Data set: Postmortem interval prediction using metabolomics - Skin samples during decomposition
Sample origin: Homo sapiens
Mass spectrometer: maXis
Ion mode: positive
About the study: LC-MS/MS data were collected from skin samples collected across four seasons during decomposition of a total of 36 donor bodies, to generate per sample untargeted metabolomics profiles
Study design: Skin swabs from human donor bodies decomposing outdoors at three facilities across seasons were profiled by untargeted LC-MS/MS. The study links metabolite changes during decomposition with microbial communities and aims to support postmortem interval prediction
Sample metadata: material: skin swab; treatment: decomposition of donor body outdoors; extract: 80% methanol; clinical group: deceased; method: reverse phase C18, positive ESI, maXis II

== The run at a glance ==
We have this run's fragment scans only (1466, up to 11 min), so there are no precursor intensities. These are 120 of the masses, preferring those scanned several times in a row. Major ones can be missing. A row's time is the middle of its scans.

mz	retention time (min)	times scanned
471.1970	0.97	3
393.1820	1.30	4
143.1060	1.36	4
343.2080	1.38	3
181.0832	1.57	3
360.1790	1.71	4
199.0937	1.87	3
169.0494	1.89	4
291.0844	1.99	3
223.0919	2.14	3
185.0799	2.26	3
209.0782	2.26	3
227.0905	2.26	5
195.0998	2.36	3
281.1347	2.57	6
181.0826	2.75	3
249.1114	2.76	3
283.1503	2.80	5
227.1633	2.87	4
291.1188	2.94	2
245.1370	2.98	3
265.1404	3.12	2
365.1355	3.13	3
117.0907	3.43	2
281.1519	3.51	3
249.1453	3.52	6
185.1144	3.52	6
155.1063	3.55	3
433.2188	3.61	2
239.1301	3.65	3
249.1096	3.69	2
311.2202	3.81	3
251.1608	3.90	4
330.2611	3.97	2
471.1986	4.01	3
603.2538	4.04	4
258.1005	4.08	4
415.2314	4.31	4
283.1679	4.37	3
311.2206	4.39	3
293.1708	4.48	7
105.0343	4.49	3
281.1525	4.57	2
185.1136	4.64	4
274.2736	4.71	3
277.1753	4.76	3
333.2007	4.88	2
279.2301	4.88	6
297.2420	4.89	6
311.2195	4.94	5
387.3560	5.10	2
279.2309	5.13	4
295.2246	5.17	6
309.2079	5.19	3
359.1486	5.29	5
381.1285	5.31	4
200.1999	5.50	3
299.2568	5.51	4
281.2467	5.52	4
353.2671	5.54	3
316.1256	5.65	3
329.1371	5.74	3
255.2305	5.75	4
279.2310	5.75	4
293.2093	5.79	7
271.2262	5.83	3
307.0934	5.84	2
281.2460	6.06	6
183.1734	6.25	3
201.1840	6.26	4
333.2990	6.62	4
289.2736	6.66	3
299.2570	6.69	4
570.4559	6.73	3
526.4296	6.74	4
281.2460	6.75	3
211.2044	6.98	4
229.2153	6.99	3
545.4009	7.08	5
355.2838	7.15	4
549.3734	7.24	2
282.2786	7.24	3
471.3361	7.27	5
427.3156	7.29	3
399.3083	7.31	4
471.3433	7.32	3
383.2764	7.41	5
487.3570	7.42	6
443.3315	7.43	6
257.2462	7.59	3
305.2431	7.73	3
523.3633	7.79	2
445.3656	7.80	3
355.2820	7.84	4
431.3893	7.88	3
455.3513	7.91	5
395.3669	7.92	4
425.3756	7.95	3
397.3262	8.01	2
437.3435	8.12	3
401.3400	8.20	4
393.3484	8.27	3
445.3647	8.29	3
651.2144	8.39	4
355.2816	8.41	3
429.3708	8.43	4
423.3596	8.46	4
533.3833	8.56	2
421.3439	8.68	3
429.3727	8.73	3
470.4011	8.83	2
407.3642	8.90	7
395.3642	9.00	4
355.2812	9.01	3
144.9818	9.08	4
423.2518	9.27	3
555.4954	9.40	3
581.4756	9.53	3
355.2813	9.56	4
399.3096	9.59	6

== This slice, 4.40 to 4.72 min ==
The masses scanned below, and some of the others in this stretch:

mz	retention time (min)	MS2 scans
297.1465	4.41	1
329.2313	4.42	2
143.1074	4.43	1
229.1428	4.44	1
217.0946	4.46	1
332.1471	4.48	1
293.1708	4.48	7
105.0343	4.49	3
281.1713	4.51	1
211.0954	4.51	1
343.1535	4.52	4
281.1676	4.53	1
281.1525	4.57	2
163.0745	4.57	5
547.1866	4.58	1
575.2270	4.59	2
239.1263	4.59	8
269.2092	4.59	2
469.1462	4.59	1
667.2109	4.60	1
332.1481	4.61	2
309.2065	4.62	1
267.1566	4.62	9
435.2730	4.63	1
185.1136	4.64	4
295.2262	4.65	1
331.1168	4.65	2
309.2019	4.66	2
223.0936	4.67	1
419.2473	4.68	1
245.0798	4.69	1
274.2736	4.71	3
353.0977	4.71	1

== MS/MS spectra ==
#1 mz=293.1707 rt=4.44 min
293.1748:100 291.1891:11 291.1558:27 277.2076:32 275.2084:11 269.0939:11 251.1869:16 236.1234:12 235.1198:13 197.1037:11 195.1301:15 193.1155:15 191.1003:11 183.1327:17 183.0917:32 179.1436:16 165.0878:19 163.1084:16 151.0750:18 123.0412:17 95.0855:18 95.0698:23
Tentative composition C17H25O4+. A better scan would help confirm this.

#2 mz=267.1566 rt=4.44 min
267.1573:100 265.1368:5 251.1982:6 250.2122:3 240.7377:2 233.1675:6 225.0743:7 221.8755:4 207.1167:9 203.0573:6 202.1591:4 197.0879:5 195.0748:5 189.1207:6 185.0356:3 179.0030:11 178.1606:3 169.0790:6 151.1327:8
Tentative composition C15H23O4+. A better scan would help confirm this.

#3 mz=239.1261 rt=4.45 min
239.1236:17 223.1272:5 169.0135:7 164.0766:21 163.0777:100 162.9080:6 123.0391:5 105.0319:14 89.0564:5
Ion formula C13H19O4+; adduct and structure open. A better scan would help confirm this. Some main peaks are unassigned, so the spectrum may be mixed.

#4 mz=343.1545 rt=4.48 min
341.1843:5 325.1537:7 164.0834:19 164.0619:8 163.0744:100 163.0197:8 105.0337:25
Tentatively Di(propylene glycol) dibenzoate, CC(COCC(C)OC(=O)c1ccccc1)OC(=O)c1ccccc1 (C20H22O5, [M+H]+). Confidence 0.57. Likely class: Benzene and substituted derivatives.
Chance of each structure for C20H22O5 [M+H]+:
Di(propylene glycol) dibenzoate, CC(COCC(C)OC(=O)c1ccccc1)OC(=O)c1ccccc1: 0.57
2-(2-benzoyloxypropoxy)propyl benzoate, CC(COC(=O)c1ccccc1)OCC(C)OC(=O)c1ccccc1: 0.11
3-(3-benzoyloxypropoxy)propyl benzoate, O=C(OCCCOCCCOC(=O)c1ccccc1)c1ccccc1: 0.10
2-(1-benzoyloxypropan-2-yloxy)propyl benzoate, CC(COC(=O)c1ccccc1)OC(C)COC(=O)c1ccccc1: 0.09
something else: 0.13
Fragment ions:
163.0744 C10H11O2+
105.0337 C7H5O+

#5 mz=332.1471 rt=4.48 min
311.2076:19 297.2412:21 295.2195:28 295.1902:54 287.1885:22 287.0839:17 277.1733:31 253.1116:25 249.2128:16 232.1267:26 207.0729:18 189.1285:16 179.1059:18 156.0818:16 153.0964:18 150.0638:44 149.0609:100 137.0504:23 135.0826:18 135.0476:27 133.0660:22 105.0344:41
Ion formula C18H22NO5+; adduct and structure open. A better scan would help confirm this. Some main peaks are unassigned, so the spectrum may be mixed.

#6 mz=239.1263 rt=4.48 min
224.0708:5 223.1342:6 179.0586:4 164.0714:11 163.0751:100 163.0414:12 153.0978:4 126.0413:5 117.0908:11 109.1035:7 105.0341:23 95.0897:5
Ion C13H19O4+, likely [M+H]+ of C13H18O4; structure open. Confidence 0.93. Likely class: Benzene and substituted derivatives. A better scan would help confirm this.
Chance of each structure for C13H18O4 [M+H]+:
1-(2-hydroxypropoxy)propan-2-yl benzoate, CC(O)COCC(C)OC(=O)c1ccccc1: 0.17
1-(1-hydroxypropan-2-yloxy)propan-2-yl benzoate, CC(CO)OCC(C)OC(=O)c1ccccc1: 0.08
2-(2-hydroxypropoxy)propyl benzoate, CC(O)COC(C)COC(=O)c1ccccc1: 0.08
3-(3-hydroxypropoxy)propyl benzoate, O=C(OCCCOCCCO)c1ccccc1: 0.05
2-(1-hydroxypropan-2-yloxy)propyl benzoate, CC(CO)OC(C)COC(=O)c1ccccc1: 0.04
something else: 0.58
Fragment ions:
163.0751 C10H11O2+ loss of C3H8O2
117.0908 C6H13O2+
105.0341 C7H5O+

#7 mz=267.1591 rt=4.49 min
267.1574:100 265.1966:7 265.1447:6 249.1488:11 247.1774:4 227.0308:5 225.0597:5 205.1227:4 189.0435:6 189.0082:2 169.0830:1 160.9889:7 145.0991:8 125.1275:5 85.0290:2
Tentative composition C15H23O4+.

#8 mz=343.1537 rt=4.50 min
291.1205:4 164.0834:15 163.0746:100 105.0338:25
Tentatively Di(propylene glycol) dibenzoate, CC(COCC(C)OC(=O)c1ccccc1)OC(=O)c1ccccc1 (C20H22O5, [M+H]+). Confidence 0.58. Likely class: Benzene and substituted derivatives.
Chance of each structure for C20H22O5 [M+H]+:
Di(propylene glycol) dibenzoate, CC(COCC(C)OC(=O)c1ccccc1)OC(=O)c1ccccc1: 0.58
2-(2-benzoyloxypropoxy)propyl benzoate, CC(COC(=O)c1ccccc1)OCC(C)OC(=O)c1ccccc1: 0.11
3-(3-benzoyloxypropoxy)propyl benzoate, O=C(OCCCOCCCOC(=O)c1ccccc1)c1ccccc1: 0.10
2-(1-benzoyloxypropan-2-yloxy)propyl benzoate, CC(COC(=O)c1ccccc1)OC(C)COC(=O)c1ccccc1: 0.09
something else: 0.12
Fragment ions:
291.1205 C16H19O5+ loss of C4H4
163.0746 C10H11O2+
105.0338 C7H5O+

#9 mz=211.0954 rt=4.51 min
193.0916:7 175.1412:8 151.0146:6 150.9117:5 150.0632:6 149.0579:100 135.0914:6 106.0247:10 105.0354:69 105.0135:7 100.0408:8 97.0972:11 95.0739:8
Ion formula C11H15O4+; adduct and structure open. A better scan would help confirm this. Some main peaks are unassigned, so the spectrum may be mixed.

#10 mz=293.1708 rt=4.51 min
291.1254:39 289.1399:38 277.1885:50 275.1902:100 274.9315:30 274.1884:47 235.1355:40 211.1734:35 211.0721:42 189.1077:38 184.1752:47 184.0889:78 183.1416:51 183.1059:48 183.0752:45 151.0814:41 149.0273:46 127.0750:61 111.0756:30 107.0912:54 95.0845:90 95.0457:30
Tentative composition C17H25O4+. A better scan would help confirm this. Some main peaks are unassigned, so the spectrum may be mixed.

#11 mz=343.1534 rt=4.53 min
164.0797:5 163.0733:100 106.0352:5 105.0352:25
Ion formula C20H23O5+; adduct and structure open. A better scan would help confirm this. Some main peaks are unassigned, so the spectrum may be mixed.

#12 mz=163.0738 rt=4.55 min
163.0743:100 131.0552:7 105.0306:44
Ion formula C10H11O2+; adduct and structure open. A better scan would help confirm this.

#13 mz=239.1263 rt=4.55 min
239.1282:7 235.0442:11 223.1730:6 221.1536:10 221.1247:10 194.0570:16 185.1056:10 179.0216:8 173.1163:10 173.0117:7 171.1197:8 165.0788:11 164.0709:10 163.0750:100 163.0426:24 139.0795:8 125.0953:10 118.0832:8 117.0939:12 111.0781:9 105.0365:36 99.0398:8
Ion formula C13H19O4+; adduct and structure open. A better scan would help confirm this.

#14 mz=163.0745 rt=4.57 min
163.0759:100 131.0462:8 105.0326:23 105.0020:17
Ion formula C10H11O2+; adduct and structure open. May be an in-source fragment.

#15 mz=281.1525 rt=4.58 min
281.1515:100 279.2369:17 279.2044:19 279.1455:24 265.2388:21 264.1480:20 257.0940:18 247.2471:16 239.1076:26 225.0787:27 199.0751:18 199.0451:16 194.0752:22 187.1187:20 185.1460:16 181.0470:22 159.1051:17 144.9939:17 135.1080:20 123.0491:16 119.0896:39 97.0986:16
Tentative composition C19H21O2+. A better scan would help confirm this. Some main peaks are unassigned, so the spectrum may be mixed.

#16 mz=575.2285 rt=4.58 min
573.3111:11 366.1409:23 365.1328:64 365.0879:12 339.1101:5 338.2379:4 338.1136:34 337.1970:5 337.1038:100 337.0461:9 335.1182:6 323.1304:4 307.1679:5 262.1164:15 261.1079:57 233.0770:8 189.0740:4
Ion C31H36NaO9+, likely [M+Na]+ of C31H36O9; structure open. A better scan would help confirm this. Confidence 0.74.
Fragment ions:
365.1328 C20H22NaO5+
339.1101 C16H19O8+
261.1079 C13H18NaO4+
233.0770 C11H14NaO4+

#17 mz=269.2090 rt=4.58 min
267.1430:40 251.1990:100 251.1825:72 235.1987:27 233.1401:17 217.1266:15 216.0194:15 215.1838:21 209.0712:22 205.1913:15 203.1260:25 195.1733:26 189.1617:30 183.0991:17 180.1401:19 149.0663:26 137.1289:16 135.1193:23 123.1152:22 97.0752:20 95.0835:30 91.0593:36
Mass differences fit H2O to 251.1990.

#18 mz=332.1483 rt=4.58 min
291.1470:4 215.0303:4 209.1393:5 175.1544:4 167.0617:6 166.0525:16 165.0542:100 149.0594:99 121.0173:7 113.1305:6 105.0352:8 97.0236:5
Ion formula C18H22NO5+; adduct and structure open. Confidence 0.94.
Fragment ions:
165.0542 C9H9O3+
149.0594 C9H9O2+
105.0352 C7H5O+

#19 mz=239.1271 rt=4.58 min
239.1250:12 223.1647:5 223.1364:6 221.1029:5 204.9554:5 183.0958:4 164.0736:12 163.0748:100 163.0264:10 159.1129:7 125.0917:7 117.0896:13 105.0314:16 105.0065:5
Ion C13H19O4+, likely [M+H]+ of C13H18O4; structure open. Confidence 0.93. Likely class: Benzene and substituted derivatives. A better scan would help confirm this.
Chance of each structure for C13H18O4 [M+H]+:
1-(2-hydroxypropoxy)propan-2-yl benzoate, CC(O)COCC(C)OC(=O)c1ccccc1: 0.17
1-(1-hydroxypropan-2-yloxy)propan-2-yl benzoate, CC(CO)OCC(C)OC(=O)c1ccccc1: 0.08
2-(2-hydroxypropoxy)propyl benzoate, CC(O)COC(C)COC(=O)c1ccccc1: 0.08
3-(3-hydroxypropoxy)propyl benzoate, O=C(OCCCOCCCO)c1ccccc1: 0.05
2-(1-hydroxypropan-2-yloxy)propyl benzoate, CC(CO)OC(C)COC(=O)c1ccccc1: 0.04
something else: 0.58
Fragment ions:
163.0748 C10H11O2+ loss of C3H8O2
117.0896 C6H13O2+

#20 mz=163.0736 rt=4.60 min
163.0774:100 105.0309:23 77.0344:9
Ion formula C10H11O2+; adduct and structure open. A better scan would help confirm this.

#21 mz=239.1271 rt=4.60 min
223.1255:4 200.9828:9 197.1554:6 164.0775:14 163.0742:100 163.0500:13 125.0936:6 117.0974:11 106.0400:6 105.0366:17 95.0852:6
Ion C13H19O4+, likely [M+H]+ of C13H18O4; structure open. Confidence 0.93. Likely class: Benzene and substituted derivatives. A better scan would help confirm this.
Fragment ions:
163.0742 C10H11O2+ loss of C3H8O2
95.0852 C7H11+

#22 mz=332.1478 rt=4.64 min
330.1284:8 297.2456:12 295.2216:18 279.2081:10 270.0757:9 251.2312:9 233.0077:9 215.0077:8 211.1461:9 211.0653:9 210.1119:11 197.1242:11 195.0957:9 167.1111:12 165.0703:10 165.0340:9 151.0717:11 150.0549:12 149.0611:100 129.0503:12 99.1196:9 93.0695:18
Tentative composition C18H22NO5+. Confidence 0.60.
Fragment ions:
270.0757 C15H12NO4+
211.1461 C16H19+
210.1119 C11H16NO3+
165.0703 C13H9+
150.0549 C8H8NO2+
149.0611 C9H9O2+
93.0695 C7H9+

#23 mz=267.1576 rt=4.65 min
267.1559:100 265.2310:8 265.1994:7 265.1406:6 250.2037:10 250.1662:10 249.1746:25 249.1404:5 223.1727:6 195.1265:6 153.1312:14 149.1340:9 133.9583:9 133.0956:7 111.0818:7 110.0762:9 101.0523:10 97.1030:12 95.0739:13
Fragments with one fitting formula: 133.0956 C5H13N2O2+, 97.1030 C7H13+.

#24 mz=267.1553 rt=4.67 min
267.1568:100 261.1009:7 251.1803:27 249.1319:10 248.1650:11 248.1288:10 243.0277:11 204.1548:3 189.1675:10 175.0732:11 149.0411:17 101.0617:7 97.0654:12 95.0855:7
Tentative composition C15H23O4+. A better scan would help confirm this.

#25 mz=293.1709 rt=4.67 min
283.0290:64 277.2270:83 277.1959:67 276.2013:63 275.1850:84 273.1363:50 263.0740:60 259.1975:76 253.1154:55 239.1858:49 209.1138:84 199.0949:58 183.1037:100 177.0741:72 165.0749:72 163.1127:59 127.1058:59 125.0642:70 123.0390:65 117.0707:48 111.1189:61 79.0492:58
Tentative composition C17H25O4+. A better scan would help confirm this. Some main peaks are unassigned, so the spectrum may be mixed.

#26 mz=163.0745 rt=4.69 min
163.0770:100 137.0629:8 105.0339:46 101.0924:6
Ion C10H11O2+, likely [M+H]+ of C10H10O2; structure open. Confidence 0.84.
Chance of each structure for C10H10O2 [M+H]+:
1-(7-methoxycyclohepta-1,3,4,6-tetraen-1-yl)ethanone, COC1=CC=C=CC=C1C(C)=O: 0.28
Allyl benzoate, C=CCOC(=O)c1ccccc1: 0.12
Benzoylacetone, CC(=O)CC(=O)c1ccccc1: 0.11
something else: 0.49
Fragment ions:
163.0770 precursor
105.0339 C7H5O+ loss of C3H6O

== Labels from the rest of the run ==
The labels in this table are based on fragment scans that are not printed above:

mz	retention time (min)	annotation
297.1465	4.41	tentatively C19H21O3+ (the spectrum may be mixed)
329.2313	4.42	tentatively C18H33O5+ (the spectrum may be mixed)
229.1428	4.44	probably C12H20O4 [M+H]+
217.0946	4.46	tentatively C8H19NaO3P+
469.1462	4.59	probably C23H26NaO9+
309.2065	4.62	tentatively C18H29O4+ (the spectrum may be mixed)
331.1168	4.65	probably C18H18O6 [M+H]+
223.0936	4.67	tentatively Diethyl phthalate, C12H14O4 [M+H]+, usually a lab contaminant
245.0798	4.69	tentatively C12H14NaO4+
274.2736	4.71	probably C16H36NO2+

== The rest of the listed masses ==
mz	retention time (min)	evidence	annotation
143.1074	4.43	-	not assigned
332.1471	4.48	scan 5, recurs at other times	probably C18H22NO5+ (the spectrum may be mixed) (perhaps background, or a peak's tail)
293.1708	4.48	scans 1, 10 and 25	tentatively C17H25O4+
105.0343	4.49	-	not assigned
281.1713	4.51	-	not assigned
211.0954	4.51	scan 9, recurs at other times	probably C11H15O4+ (the spectrum may be mixed) (perhaps background, or a peak's tail)
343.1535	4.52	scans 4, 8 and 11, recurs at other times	tentatively Di(propylene glycol) dibenzoate, C20H22O5 [M+H]+, usually a lab contaminant (perhaps background, or a peak's tail)
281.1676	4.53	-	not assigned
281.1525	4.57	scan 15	tentatively C19H21O2+ (the spectrum may be mixed)
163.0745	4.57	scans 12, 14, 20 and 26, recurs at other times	probably C10H10O2 [M+H]+ (perhaps background, or a peak's tail)
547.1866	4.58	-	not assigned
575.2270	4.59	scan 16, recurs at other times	probably C31H36O9 [M+Na]+ (perhaps background, or a peak's tail)
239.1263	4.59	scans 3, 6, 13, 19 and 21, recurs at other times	probably C13H18O4 [M+H]+ (perhaps background, or a peak's tail)
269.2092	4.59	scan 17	not assigned
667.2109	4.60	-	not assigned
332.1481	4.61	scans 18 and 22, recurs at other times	C18H22NO5+ (perhaps background, or a peak's tail)
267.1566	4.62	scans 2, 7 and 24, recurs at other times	tentatively C15H23O4+ (perhaps background, or a peak's tail)
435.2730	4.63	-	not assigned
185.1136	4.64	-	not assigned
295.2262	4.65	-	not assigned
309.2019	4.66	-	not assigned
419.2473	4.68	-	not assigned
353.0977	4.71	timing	probably [M+Na]+ of the molecule that gives 331.1168 (C18H18O6)

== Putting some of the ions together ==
- At 4.65 min, 2 masses probably come from one molecule, C18H18O6: 331.1168 [M+H]+ and 353.0977 [M+Na]+.